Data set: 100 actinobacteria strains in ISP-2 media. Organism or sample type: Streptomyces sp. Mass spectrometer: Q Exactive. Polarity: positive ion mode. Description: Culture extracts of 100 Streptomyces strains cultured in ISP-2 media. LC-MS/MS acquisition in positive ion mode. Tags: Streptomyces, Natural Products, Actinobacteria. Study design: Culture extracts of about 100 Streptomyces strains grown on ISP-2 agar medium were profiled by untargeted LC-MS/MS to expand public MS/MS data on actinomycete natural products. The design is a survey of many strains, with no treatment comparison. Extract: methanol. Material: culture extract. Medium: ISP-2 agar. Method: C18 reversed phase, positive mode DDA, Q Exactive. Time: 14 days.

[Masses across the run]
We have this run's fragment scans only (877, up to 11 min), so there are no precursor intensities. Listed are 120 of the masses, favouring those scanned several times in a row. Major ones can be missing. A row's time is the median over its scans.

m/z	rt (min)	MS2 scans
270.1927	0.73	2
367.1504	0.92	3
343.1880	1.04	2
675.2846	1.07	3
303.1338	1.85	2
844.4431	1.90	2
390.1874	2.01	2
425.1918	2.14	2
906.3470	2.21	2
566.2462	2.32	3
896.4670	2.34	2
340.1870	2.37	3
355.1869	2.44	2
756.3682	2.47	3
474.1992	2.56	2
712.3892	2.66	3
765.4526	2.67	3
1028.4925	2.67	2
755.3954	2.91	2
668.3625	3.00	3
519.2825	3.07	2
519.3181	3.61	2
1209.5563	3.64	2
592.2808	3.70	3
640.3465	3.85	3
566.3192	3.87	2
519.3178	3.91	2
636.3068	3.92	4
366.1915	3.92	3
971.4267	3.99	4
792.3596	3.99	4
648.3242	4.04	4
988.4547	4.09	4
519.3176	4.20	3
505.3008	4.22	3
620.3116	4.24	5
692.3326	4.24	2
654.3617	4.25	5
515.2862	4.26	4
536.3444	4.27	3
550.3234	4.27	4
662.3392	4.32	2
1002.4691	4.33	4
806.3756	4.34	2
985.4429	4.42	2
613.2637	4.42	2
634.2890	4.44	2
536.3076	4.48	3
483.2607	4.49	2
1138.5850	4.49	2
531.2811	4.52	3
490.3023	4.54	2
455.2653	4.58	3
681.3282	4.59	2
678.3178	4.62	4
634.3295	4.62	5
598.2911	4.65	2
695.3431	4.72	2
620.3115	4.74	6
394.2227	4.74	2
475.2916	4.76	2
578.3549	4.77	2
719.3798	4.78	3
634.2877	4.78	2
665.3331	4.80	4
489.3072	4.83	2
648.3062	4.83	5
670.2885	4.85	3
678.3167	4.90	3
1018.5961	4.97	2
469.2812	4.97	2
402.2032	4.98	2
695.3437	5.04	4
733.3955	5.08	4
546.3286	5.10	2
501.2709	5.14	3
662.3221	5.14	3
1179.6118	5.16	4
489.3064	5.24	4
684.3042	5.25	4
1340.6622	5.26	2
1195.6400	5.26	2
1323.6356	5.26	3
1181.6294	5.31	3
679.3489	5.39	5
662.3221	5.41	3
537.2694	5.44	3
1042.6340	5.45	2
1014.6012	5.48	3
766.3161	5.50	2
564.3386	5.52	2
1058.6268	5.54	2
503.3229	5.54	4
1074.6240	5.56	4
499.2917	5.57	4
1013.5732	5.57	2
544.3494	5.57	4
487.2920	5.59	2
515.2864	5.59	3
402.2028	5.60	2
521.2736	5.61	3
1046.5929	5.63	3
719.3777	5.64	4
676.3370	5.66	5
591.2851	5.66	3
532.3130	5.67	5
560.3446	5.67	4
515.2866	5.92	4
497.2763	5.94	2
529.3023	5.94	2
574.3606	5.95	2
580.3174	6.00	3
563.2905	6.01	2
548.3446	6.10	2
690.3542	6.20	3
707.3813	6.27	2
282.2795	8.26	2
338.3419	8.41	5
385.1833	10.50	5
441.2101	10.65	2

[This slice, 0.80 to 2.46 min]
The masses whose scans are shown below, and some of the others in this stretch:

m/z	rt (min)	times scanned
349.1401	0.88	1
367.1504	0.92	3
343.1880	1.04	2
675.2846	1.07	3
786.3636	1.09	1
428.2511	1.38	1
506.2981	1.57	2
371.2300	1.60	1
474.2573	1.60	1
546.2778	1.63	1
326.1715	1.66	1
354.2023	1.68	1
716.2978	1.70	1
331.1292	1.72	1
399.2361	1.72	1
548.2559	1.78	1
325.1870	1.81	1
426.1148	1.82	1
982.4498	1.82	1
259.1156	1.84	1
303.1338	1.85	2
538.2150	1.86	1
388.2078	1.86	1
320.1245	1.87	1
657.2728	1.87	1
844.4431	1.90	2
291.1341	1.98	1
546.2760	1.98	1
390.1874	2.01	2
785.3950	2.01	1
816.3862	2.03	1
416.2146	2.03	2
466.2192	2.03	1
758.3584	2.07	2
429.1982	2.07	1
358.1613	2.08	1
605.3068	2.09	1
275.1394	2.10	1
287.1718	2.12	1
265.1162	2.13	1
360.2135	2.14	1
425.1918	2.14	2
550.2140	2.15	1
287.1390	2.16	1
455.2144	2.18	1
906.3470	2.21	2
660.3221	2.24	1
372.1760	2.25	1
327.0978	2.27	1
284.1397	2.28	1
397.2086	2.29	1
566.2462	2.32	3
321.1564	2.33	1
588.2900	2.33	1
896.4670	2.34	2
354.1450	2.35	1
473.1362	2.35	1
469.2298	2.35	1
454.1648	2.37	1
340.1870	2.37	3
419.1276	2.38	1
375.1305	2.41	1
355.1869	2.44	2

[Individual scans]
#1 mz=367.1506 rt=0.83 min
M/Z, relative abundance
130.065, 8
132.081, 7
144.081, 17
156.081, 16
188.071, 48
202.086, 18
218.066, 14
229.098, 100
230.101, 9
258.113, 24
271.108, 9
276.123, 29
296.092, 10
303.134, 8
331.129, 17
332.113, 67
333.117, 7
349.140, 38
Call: [M+H]+ of C17H22N2O7; probably 1-beta-D-Glucopyranosyl-L-tryptophan, NC(Cc1cn(C2OC(CO)C(O)C(O)C2O)c2ccccc12)C(=O)O or a near isomer. (p = 0.84).
Peak formulas, by exact mass:
m/z 130.065 C9H8N+
m/z 132.081 C9H10N+
m/z 144.081 C10H10N+
m/z 156.081 C11H10N+
m/z 188.071 C11H10NO2+
m/z 202.086 C12H12NO2+
m/z 218.066 C8H12NO6+
m/z 229.098 C13H13N2O2+
m/z 258.113 C15H16NO3+
m/z 271.108 C15H15N2O3+
m/z 276.123 C15H18NO4+ (loss of C2H5NO3)
m/z 296.092 C17H14NO4+
m/z 303.134 C16H19N2O4+ (loss of CH2O2 + H2O)
m/z 331.129 C17H19N2O5+ (loss of 2 H2O)
m/z 332.113 C17H18NO6+ (loss of H2O + NH3)
m/z 349.140 C17H21N2O6+ (loss of H2O)

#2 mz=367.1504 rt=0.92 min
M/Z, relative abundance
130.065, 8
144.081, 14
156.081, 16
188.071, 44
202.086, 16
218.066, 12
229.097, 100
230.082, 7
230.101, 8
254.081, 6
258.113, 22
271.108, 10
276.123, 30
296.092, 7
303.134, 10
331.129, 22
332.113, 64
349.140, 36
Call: [M+H]+ of C17H22N2O7; probably 1-beta-D-Glucopyranosyl-L-tryptophan, NC(Cc1cn(C2OC(CO)C(O)C(O)C2O)c2ccccc12)C(=O)O or a near isomer. (p = 0.84).
Peak formulas, by exact mass:
m/z 130.065 C9H8N+
m/z 144.081 C10H10N+
m/z 156.081 C11H10N+
m/z 188.071 C11H10NO2+
m/z 202.086 C12H12NO2+
m/z 218.066 C8H12NO6+
m/z 229.097 C13H13N2O2+
m/z 230.082 C13H12NO3+
m/z 254.081 C15H12NO3+
m/z 258.113 C15H16NO3+
m/z 271.108 C15H15N2O3+
m/z 276.123 C15H18NO4+ (loss of C2H5NO3)
m/z 296.092 C17H14NO4+
m/z 303.134 C16H19N2O4+ (loss of CH2O2 + H2O)
m/z 331.129 C17H19N2O5+ (loss of 2 H2O)
m/z 332.113 C17H18NO6+ (loss of H2O + NH3)
m/z 349.140 C17H21N2O6+ (loss of H2O)

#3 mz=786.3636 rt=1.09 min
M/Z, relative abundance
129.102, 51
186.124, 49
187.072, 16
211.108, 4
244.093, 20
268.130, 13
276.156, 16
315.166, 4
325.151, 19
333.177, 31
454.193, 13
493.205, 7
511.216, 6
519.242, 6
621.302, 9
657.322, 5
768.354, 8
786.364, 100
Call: Ion formula probably C41H52N7O7S+. (p = 0.54).
Candidates for C41H51N7O7S [M+H]+, with the chance of each:
CC(C)(C)OC(=O)NC1c2ccccc2CC12CCN(c1nc3c(nc1CCC(=O)O)c(N1CCCc4c1cccc4S(C)(=O)=O)nn3C1CCCCO1)CC2: 0.18
CC(=O)OCc1nc2c(N3CCCc4c3cccc4S(C)(=O)=O)nn(C3CCCCO3)c2nc1N1CCC2(CC1)Cc1ccccc1C2NC(=O)OC(C)(C)C: 0.10
none of these: 0.72
Peak formulas, by exact mass:
m/z 129.102 C6H13N2O+
m/z 186.124 C8H16N3O2+
m/z 187.072 C7H11N2O4+
m/z 211.108 C10H15N2O3+
m/z 315.166 C13H23N4O5+
m/z 325.151 C14H21N4O5+
m/z 333.177 C13H25N4O6+
m/z 657.322 C36H45N6O4S+
m/z 768.354 C41H50N7O6S+ (loss of H2O)
m/z 786.364 C41H52N7O7S+ precursor

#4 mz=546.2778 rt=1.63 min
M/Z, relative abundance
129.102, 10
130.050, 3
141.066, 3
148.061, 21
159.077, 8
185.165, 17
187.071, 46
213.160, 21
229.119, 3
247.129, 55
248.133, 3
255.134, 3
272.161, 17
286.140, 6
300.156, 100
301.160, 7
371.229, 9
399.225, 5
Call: Ion C23H40N5O10+, likely [M+H]+ of C23H39N5O10; structure open. (p = 0.97).
Peak formulas, by exact mass:
m/z 129.102 C6H13N2O+
m/z 148.061 C5H10NO4+
m/z 159.077 C6H11N2O3+
m/z 185.165 C10H21N2O+
m/z 187.071 C7H11N2O4+
m/z 213.160 C11H21N2O2+
m/z 247.129 C10H19N2O5+
m/z 272.161 C12H22N3O4+
m/z 286.140 C12H20N3O5+
m/z 300.156 C13H22N3O5+

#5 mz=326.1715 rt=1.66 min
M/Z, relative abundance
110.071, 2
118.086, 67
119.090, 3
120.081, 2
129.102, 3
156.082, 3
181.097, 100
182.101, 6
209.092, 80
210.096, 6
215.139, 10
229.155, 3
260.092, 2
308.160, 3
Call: Ion C15H24N3O5+, likely [M+H]+ of C15H23N3O5; structure open. (p = 0.88).
Candidates, with the chance of each:
CC(C)C(NC(=O)C1CCCN1C(=O)C1CCC(=O)N1)C(=O)O as [M+H]+ (in silico): 0.16
Glu-Pro-Val, CC(C)C(NC(=O)C1CCCN1C(=O)C(N)CCC(=O)O)C(=O)O as [M+H-H2O]+: 0.08
none of these: 0.76
Peak formulas, by exact mass:
m/z 118.086 C5H12NO2+
m/z 181.097 C9H13N2O2+
m/z 209.092 C10H13N2O3+
m/z 215.139 C10H19N2O3+

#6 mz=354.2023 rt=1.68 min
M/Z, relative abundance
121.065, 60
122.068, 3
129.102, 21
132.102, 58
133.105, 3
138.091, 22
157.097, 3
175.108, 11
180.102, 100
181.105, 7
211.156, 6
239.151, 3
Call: Composition C17H28N3O5+; not identified further. Another ion of the same compound would help confirm this. (p = 0.94).
Peak formulas, by exact mass:
m/z 121.065 C8H9O+
m/z 129.102 C6H13N2O+
m/z 132.102 C6H14NO2+
m/z 138.091 C8H12NO+
m/z 175.108 C7H15N2O3+
m/z 180.102 C10H14NO2+

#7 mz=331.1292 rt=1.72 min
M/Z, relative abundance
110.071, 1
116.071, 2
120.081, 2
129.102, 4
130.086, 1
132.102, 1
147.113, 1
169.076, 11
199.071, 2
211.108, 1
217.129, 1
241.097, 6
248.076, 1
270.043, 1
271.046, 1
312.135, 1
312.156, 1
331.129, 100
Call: Ion formula probably C17H19N2O5+. This scan alone may not settle the call. (p = 0.74).
Peak formulas, by exact mass:
m/z 116.071 C5H10NO2+
m/z 129.102 C6H13N2O+
m/z 130.086 C6H12NO2+
m/z 169.076 C11H9N2+
m/z 199.071 C8H11N2O4+
m/z 211.108 C10H15N2O3+
m/z 241.097 C14H13N2O2+ (loss of C3H6O3)
m/z 331.129 C17H19N2O5+ precursor

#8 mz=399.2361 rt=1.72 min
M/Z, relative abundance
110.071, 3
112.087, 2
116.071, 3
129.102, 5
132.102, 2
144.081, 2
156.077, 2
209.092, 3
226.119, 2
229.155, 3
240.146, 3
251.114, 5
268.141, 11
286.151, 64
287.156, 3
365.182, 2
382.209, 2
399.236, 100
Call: Ion C17H31N6O5+, likely [M+H]+ of C17H30N6O5; structure open. (p = 0.95).
Peak formulas, by exact mass:
m/z 110.071 C5H8N3+
m/z 129.102 C6H13N2O+
m/z 209.092 C10H13N2O3+
m/z 229.155 C11H21N2O3+
m/z 240.146 C10H18N5O2+
m/z 251.114 C11H15N4O3+
m/z 268.141 C11H18N5O3+
m/z 286.151 C11H20N5O4+
m/z 399.236 C17H31N6O5+ precursor

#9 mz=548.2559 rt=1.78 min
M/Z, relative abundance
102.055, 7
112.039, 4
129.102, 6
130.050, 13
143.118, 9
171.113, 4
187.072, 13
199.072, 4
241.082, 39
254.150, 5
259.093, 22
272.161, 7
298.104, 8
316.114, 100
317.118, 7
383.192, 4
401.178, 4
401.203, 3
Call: Ion C22H38N5O11+, likely [M+H]+ of C22H37N5O11; structure open. This scan alone may not settle the call. (p = 0.90).
Peak formulas, by exact mass:
m/z 102.055 C4H8NO2+
m/z 129.102 C6H13N2O+
m/z 130.050 C5H8NO3+
m/z 143.118 C7H15N2O+
m/z 187.072 C7H11N2O4+
m/z 241.082 C10H13N2O5+
m/z 254.150 C12H20N3O3+
m/z 259.093 C10H15N2O6+
m/z 272.161 C12H22N3O4+
m/z 298.104 C12H16N3O6+
m/z 316.114 C12H18N3O7+

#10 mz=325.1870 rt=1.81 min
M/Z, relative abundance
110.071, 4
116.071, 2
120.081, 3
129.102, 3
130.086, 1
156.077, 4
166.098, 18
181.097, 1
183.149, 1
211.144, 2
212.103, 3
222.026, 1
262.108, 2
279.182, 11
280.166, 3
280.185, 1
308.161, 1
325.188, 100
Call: Ion C15H25N4O4+, likely [M+H]+ of C15H24N4O4; structure open. (p = 0.84).
Peak formulas, by exact mass:
m/z 110.071 C5H8N3+
m/z 116.071 C5H10NO2+
m/z 129.102 C6H13N2O+
m/z 130.086 C6H12NO2+
m/z 156.077 C6H10N3O2+
m/z 166.098 C8H12N3O+
m/z 181.097 C9H13N2O2+
m/z 183.149 C10H19N2O+
m/z 211.144 C11H19N2O2+
m/z 212.103 C9H14N3O3+
m/z 279.182 C14H23N4O2+ (loss of CH2O2)
m/z 280.166 C14H22N3O3+ (loss of CH3NO)
m/z 308.161 C15H22N3O4+ (loss of NH3)
m/z 325.188 C15H25N4O4+ precursor

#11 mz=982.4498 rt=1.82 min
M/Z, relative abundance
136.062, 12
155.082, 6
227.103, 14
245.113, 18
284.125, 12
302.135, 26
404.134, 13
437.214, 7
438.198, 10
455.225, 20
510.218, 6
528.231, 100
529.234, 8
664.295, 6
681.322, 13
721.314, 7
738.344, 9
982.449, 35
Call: Small ions: 155.082 C7H11N2O2+.

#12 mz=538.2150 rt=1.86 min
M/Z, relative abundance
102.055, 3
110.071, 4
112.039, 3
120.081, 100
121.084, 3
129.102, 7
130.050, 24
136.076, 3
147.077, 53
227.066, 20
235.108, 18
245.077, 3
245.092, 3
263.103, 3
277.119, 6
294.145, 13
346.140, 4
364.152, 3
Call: Ion C23H32N5O10+, likely [M+H]+ of C23H31N5O10; structure open. (p = 0.98). Likely class: Polypeptides.
Peak formulas, by exact mass:
m/z 110.071 C5H8N3+
m/z 129.102 C6H13N2O+
m/z 130.050 C5H8NO3+
m/z 147.077 C5H11N2O3+
m/z 227.066 C9H11N2O5+
m/z 235.108 C12H15N2O3+
m/z 277.119 C14H17N2O4+
m/z 294.145 C14H20N3O4+
m/z 346.140 C17H20N3O5+

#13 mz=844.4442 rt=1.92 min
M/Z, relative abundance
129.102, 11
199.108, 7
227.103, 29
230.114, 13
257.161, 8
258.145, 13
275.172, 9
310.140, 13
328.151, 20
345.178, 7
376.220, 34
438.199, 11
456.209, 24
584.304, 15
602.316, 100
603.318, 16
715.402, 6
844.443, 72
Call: Ion formula probably C36H62N9O14+. (p = 0.68).
Peak formulas, by exact mass:
m/z 129.102 C6H13N2O+
m/z 199.108 C9H15N2O3+
m/z 257.161 C11H21N4O3+
m/z 844.443 C36H62N9O14+ precursor

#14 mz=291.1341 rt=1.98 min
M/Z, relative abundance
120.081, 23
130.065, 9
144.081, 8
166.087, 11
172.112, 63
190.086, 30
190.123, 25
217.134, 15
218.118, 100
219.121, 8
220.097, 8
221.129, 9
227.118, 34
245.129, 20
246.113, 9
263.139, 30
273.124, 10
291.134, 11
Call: Ion C15H19N2O4+, likely [M+H]+ of C15H18N2O4; structure open. (p = 0.87).
Peak formulas, by exact mass:
m/z 130.065 C9H8N+
m/z 144.081 C10H10N+
m/z 166.087 C9H12NO2+
m/z 172.112 C12H14N+
m/z 190.086 C11H12NO2+
m/z 190.123 C12H16NO+
m/z 217.134 C13H17N2O+ (loss of C2H2O3)
m/z 218.118 C13H16NO2+ (loss of C2H3NO2)
m/z 220.097 C12H14NO3+ (loss of C3H5NO)
m/z 221.129 C12H17N2O2+ (loss of C3H2O2)
m/z 227.118 C14H15N2O+ (loss of CH2O2 + H2O)
m/z 245.129 C14H17N2O2+ (loss of CH2O2)
m/z 246.113 C14H16NO3+ (loss of CH3NO)
m/z 263.139 C14H19N2O3+ (loss of CO)
m/z 273.124 C15H17N2O3+ (loss of H2O)
m/z 291.134 C15H19N2O4+ precursor

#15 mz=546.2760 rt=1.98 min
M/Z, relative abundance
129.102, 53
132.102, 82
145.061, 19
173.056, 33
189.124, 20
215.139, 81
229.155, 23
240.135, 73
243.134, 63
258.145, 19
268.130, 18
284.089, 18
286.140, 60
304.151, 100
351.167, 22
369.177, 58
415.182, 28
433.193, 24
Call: Ion C23H40N5O10+, likely [M+H]+ of C23H39N5O10; structure open. (p = 1.00). Likely class: Polypeptides.
Peak formulas, by exact mass:
m/z 129.102 C6H13N2O+
m/z 132.102 C6H14NO2+
m/z 145.061 C5H9N2O3+
m/z 173.056 C6H9N2O4+
m/z 189.124 C8H17N2O3+
m/z 215.139 C10H19N2O3+
m/z 229.155 C11H21N2O3+
m/z 240.135 C11H18N3O3+
m/z 243.134 C11H19N2O4+
m/z 258.145 C11H20N3O4+
m/z 268.130 C12H18N3O4+
m/z 284.089 C11H14N3O6+
m/z 286.140 C12H20N3O5+
m/z 304.151 C12H22N3O6+
m/z 351.167 C16H23N4O5+
m/z 415.182 C17H27N4O8+
m/z 433.193 C17H29N4O9+

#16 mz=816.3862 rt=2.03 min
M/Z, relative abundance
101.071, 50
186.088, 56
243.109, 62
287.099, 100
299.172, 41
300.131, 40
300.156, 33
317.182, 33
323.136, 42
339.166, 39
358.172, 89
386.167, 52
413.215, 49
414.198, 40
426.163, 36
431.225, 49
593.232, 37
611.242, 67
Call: Small ions: 101.071 C4H9N2O+.

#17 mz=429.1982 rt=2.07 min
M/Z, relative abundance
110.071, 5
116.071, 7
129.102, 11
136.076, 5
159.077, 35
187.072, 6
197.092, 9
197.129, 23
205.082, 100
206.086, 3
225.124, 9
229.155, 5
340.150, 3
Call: Ion C18H29N4O8+, likely [M+H]+ of C18H28N4O8; structure open. (p = 0.95).
Peak formulas, by exact mass:
m/z 110.071 C5H8N3+
m/z 116.071 C5H10NO2+
m/z 129.102 C6H13N2O+
m/z 136.076 C8H10NO+
m/z 159.077 C6H11N2O3+
m/z 187.072 C7H11N2O4+
m/z 197.092 C9H13N2O3+
m/z 197.129 C10H17N2O2+
m/z 205.082 C7H13N2O5+
m/z 225.124 C11H17N2O3+
m/z 229.155 C11H21N2O3+

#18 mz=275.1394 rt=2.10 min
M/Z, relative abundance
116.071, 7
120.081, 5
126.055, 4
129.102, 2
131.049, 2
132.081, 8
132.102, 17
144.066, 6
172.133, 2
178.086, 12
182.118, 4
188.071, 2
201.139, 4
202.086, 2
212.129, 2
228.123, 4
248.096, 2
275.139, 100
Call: Ion C15H19N2O3+, likely [M+H]+ of C15H18N2O3; structure open. (p = 0.85).
Peak formulas, by exact mass:
m/z 116.071 C5H10NO2+
m/z 126.055 C6H8NO2+
m/z 129.102 C6H13N2O+
m/z 131.049 C9H7O+
m/z 132.081 C9H10N+
m/z 132.102 C6H14NO2+
m/z 144.066 C6H10NO3+
m/z 178.086 C10H12NO2+ (loss of C5H7NO)
m/z 182.118 C10H16NO2+ (loss of C5H3NO)
m/z 188.071 C11H10NO2+ (loss of C4H9NO)
m/z 201.139 C13H17N2+ (loss of C2H2O3)
m/z 202.086 C12H12NO2+ (loss of C3H7NO)
m/z 275.139 C15H19N2O3+ precursor

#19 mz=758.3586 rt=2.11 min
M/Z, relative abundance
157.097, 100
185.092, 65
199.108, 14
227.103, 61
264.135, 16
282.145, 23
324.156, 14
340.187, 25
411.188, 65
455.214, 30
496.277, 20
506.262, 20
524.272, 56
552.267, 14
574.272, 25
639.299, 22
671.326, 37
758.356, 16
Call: Ion formula probably C32H52N7O14+. (p = 0.68).
Peak formulas, by exact mass:
m/z 157.097 C7H13N2O2+
m/z 185.092 C8H13N2O3+
m/z 199.108 C9H15N2O3+
m/z 264.135 C13H18N3O3+
m/z 574.272 C24H40N5O11+
m/z 639.299 C28H43N6O11+
m/z 671.326 C29H47N6O12+ (loss of C3H5NO2)
m/z 758.356 C32H52N7O14+ precursor

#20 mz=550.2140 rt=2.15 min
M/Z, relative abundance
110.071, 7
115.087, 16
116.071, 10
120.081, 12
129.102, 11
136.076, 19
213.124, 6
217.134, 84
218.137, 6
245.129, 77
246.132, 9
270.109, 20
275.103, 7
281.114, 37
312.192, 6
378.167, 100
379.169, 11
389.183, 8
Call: Ion C24H32N5O10+, likely [M+H]+ of C24H31N5O10; structure open. (p = 0.79).
Candidates for C24H31N5O10 [M+H]+, with the chance of each:
NCC(=O)NC(CC(=O)O)C(=O)N1CCCC1C(=O)NC(Cc1ccccc1)C(=O)NC(CC(=O)O)C(=O)O (in silico): 0.11
none of these: 0.89
Peak formulas, by exact mass:
m/z 110.071 C5H8N3+
m/z 115.087 C5H11N2O+
m/z 116.071 C5H10NO2+
m/z 129.102 C6H13N2O+
m/z 136.076 C8H10NO+
m/z 213.124 C10H17N2O3+
m/z 217.134 C13H17N2O+
m/z 245.129 C14H17N2O2+
m/z 270.109 C11H16N3O5+
m/z 275.103 C14H15N2O4+
m/z 281.114 C13H17N2O5+
m/z 312.192 C15H26N3O4+
m/z 378.167 C18H24N3O6+

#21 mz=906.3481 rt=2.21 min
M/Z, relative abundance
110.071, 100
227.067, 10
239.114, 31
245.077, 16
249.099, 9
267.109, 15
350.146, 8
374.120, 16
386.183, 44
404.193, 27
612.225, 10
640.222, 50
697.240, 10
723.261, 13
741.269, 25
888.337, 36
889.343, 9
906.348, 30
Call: Ion C38H52N9O17+, likely [M+H]+ of C38H51N9O17; structure open. (p = 0.82).
Peak formulas, by exact mass:
m/z 110.071 C5H8N3+
m/z 239.114 C10H15N4O3+
m/z 249.099 C11H13N4O3+
m/z 697.240 C27H37N8O14+
m/z 888.337 C38H50N9O16+ (loss of H2O)
m/z 906.348 C38H52N9O17+ precursor

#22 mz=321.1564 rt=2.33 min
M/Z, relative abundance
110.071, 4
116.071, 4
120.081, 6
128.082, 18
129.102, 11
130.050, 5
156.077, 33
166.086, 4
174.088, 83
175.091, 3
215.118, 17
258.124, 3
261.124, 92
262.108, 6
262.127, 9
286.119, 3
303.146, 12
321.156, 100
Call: Ion C15H21N4O4+, likely [M+H]+ of C15H20N4O4; structure open. (p = 0.98). Likely class: Carboxylic acids and derivatives.
Candidates for C15H20N4O4 [M+H]+, with the chance of each:
NC(N)=NCCCC(=O)C(=O)NC(Cc1ccccc1)C(=O)O (in silico): 0.10
none of these: 0.90
Peak formulas, by exact mass:
m/z 110.071 C5H8N3+
m/z 116.071 C5H10NO2+
m/z 128.082 C5H10N3O+
m/z 129.102 C6H13N2O+
m/z 130.050 C5H8NO3+
m/z 156.077 C6H10N3O2+
m/z 166.086 C9H12NO2+
m/z 174.088 C6H12N3O3+
m/z 215.118 C13H15N2O+
m/z 261.124 C14H17N2O3+ (loss of CH4N2O)
m/z 262.108 C14H16NO4+ (loss of CH5N3)
m/z 303.146 C15H19N4O3+ (loss of H2O)
m/z 321.156 C15H21N4O4+ precursor

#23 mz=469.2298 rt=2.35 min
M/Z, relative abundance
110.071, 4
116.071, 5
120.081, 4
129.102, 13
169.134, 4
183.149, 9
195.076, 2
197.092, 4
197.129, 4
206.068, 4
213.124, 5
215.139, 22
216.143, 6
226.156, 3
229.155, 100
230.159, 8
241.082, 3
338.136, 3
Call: Ion formula probably C21H33N4O8+. (p = 0.57).
Peak formulas, by exact mass:
m/z 116.071 C5H10NO2+
m/z 129.102 C6H13N2O+
m/z 169.134 C9H17N2O+
m/z 183.149 C10H19N2O+
m/z 197.092 C9H13N2O3+
m/z 197.129 C10H17N2O2+
m/z 213.124 C10H17N2O3+
m/z 215.139 C10H19N2O3+
m/z 229.155 C11H21N2O3+

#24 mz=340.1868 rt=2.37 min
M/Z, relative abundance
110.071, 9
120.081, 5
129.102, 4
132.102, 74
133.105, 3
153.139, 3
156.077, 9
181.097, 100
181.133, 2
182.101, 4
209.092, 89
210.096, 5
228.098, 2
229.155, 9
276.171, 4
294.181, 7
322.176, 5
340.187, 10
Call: Ion C16H26N3O5+, likely [M+H]+ of C16H25N3O5; structure open. (p = 0.92).
Candidates for C16H25N3O5 [M+H]+, with the chance of each:
CCC(C)C(NC(=O)C1CCCN1C(=O)C1CCC(=O)N1)C(=O)O (in silico): 0.07
CC(C)CC(NC(=O)C1CCCN1C(=O)C1CCC(=O)N1)C(=O)O (in silico): 0.04
none of these: 0.89
Peak formulas, by exact mass:
m/z 110.071 C5H8N3+
m/z 132.102 C6H14NO2+
m/z 156.077 C6H10N3O2+
m/z 181.097 C9H13N2O2+
m/z 209.092 C10H13N2O3+
m/z 229.155 C11H21N2O3+
m/z 276.171 C15H22N3O2+ (loss of CH2O2 + H2O)
m/z 294.181 C15H24N3O3+ (loss of CH2O2)
m/z 322.176 C16H24N3O4+ (loss of H2O)
m/z 340.187 C16H26N3O5+ precursor

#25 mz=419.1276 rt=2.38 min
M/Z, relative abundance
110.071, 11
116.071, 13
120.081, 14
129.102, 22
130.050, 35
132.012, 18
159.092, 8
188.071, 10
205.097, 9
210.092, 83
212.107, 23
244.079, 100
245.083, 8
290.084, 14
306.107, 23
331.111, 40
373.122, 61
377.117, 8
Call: Ion C20H23N2O6S+, likely [M+H]+ of C20H22N2O6S; structure open. (p = 0.97). Likely class: Carboxylic acids and derivatives.
Peak formulas, by exact mass:
m/z 116.071 C5H10NO2+
m/z 129.102 C6H13N2O+
m/z 130.050 C5H8NO3+
m/z 132.012 C4H6NO2S+
m/z 159.092 C10H11N2+
m/z 188.071 C11H10NO2+
m/z 205.097 C11H13N2O2+
m/z 210.092 C14H12NO+
m/z 212.107 C14H14NO+
m/z 244.079 C14H14NOS+
m/z 290.084 C15H16NO3S+
m/z 331.111 C17H19N2O3S+ (loss of C3H4O3)
m/z 373.122 C19H21N2O4S+ (loss of CH2O2)
m/z 377.117 C18H21N2O5S+ (loss of C2H2O)

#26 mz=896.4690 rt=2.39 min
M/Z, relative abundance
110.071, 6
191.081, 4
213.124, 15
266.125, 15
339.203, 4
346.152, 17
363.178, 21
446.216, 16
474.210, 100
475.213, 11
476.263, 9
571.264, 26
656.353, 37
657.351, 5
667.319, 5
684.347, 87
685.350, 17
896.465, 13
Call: Ion formula probably C42H62N11O11+. (p = 0.56).
Peak formulas, by exact mass:
m/z 110.071 C5H8N3+
m/z 191.081 C10H11N2O2+
m/z 213.124 C10H17N2O3+
m/z 266.125 C11H16N5O3+
m/z 896.465 C42H62N11O11+ precursor

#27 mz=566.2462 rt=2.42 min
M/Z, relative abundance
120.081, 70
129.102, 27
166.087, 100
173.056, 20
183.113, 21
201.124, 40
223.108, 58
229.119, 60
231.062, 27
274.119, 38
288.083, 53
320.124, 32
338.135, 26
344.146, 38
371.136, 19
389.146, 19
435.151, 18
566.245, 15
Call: Ion C25H36N5O10+, likely [M+H]+ of C25H35N5O10; structure open. (p = 0.99). Likely class: Polypeptides.
Peak formulas, by exact mass:
m/z 129.102 C6H13N2O+
m/z 166.087 C9H12NO2+
m/z 173.056 C6H9N2O4+
m/z 183.113 C9H15N2O2+
m/z 201.124 C9H17N2O3+
m/z 223.108 C11H15N2O3+
m/z 229.119 C10H17N2O4+
m/z 231.062 C8H11N2O6+
m/z 274.119 C14H16N3O3+
m/z 288.083 C10H14N3O7+
m/z 320.124 C15H18N3O5+
m/z 338.135 C15H20N3O6+
m/z 344.146 C14H22N3O7+
m/z 435.151 C19H23N4O8+
m/z 566.245 C25H36N5O10+ precursor

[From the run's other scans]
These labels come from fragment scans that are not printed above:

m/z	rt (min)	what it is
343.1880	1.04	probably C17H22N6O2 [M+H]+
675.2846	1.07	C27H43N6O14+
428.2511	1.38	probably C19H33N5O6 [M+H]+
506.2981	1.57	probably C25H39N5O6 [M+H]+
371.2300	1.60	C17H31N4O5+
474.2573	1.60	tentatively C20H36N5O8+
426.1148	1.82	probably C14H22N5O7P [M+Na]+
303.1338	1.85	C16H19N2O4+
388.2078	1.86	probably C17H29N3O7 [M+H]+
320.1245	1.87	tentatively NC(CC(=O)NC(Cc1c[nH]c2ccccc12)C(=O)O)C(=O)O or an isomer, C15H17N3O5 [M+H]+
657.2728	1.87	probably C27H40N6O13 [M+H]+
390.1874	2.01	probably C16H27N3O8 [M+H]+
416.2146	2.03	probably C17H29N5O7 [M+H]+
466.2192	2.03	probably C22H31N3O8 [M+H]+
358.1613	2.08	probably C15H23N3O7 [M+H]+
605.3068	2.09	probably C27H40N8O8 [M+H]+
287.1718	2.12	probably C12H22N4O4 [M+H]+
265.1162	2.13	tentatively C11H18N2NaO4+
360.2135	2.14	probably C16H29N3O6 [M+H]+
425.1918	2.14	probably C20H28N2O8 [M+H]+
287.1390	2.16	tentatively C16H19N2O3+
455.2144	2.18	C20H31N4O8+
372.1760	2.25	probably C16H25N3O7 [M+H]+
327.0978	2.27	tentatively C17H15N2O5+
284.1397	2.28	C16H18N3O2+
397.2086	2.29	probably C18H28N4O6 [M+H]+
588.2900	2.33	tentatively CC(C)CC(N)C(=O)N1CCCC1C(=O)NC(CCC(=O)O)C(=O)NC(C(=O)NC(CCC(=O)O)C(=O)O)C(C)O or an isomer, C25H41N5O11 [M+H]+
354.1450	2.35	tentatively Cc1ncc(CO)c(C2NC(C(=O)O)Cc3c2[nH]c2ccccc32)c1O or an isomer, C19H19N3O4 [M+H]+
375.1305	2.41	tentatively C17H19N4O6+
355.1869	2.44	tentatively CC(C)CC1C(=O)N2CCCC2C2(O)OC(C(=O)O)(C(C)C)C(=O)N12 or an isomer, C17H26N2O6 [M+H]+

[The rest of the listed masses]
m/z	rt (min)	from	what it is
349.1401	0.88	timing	probably [M+H-H2O]+ of the molecule that gives 367.1504 (likely 1-beta-D-Glucopyranosyl-L-tryptophan or an isomer)
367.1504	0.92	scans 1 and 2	likely 1-beta-D-Glucopyranosyl-L-tryptophan or an isomer, C17H22N2O7 [M+H]+
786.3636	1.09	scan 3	tentatively C41H52N7O7S+
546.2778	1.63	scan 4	probably C23H39N5O10 [M+H]+
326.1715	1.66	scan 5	probably C15H23N3O5 [M+H]+
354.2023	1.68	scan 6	probably C17H28N3O5+
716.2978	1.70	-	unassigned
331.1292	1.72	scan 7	tentatively C17H19N2O5+
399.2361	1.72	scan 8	probably C17H30N6O5 [M+H]+
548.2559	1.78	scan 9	probably C22H37N5O11 [M+H]+
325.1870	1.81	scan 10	probably C15H24N4O4 [M+H]+
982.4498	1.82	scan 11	unassigned
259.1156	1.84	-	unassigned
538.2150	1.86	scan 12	probably C23H31N5O10 [M+H]+
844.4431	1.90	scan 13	tentatively C36H62N9O14+
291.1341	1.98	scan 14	probably C15H18N2O4 [M+H]+
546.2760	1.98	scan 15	probably C23H39N5O10 [M+H]+
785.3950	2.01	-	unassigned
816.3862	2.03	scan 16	unassigned
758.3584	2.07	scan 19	tentatively C32H52N7O14+
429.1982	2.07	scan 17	probably C18H28N4O8 [M+H]+
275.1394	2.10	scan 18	probably C15H18N2O3 [M+H]+
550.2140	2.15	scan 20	probably C24H31N5O10 [M+H]+
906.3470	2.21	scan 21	probably C38H51N9O17 [M+H]+
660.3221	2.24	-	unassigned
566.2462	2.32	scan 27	probably C25H35N5O10 [M+H]+
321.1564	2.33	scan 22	probably C15H20N4O4 [M+H]+
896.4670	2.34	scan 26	tentatively C42H62N11O11+
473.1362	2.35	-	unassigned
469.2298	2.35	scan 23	tentatively C21H33N4O8+
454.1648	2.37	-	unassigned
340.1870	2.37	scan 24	probably C16H25N3O5 [M+H]+
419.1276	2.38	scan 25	probably C20H22N2O6S [M+H]+

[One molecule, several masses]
- At 0.92 min, 2 masses probably come from one molecule, likely 1-beta-D-Glucopyranosyl-L-tryptophan or an isomer (C17H22N2O7): 367.1504 [M+H]+ and 349.1401 [M+H-H2O]+.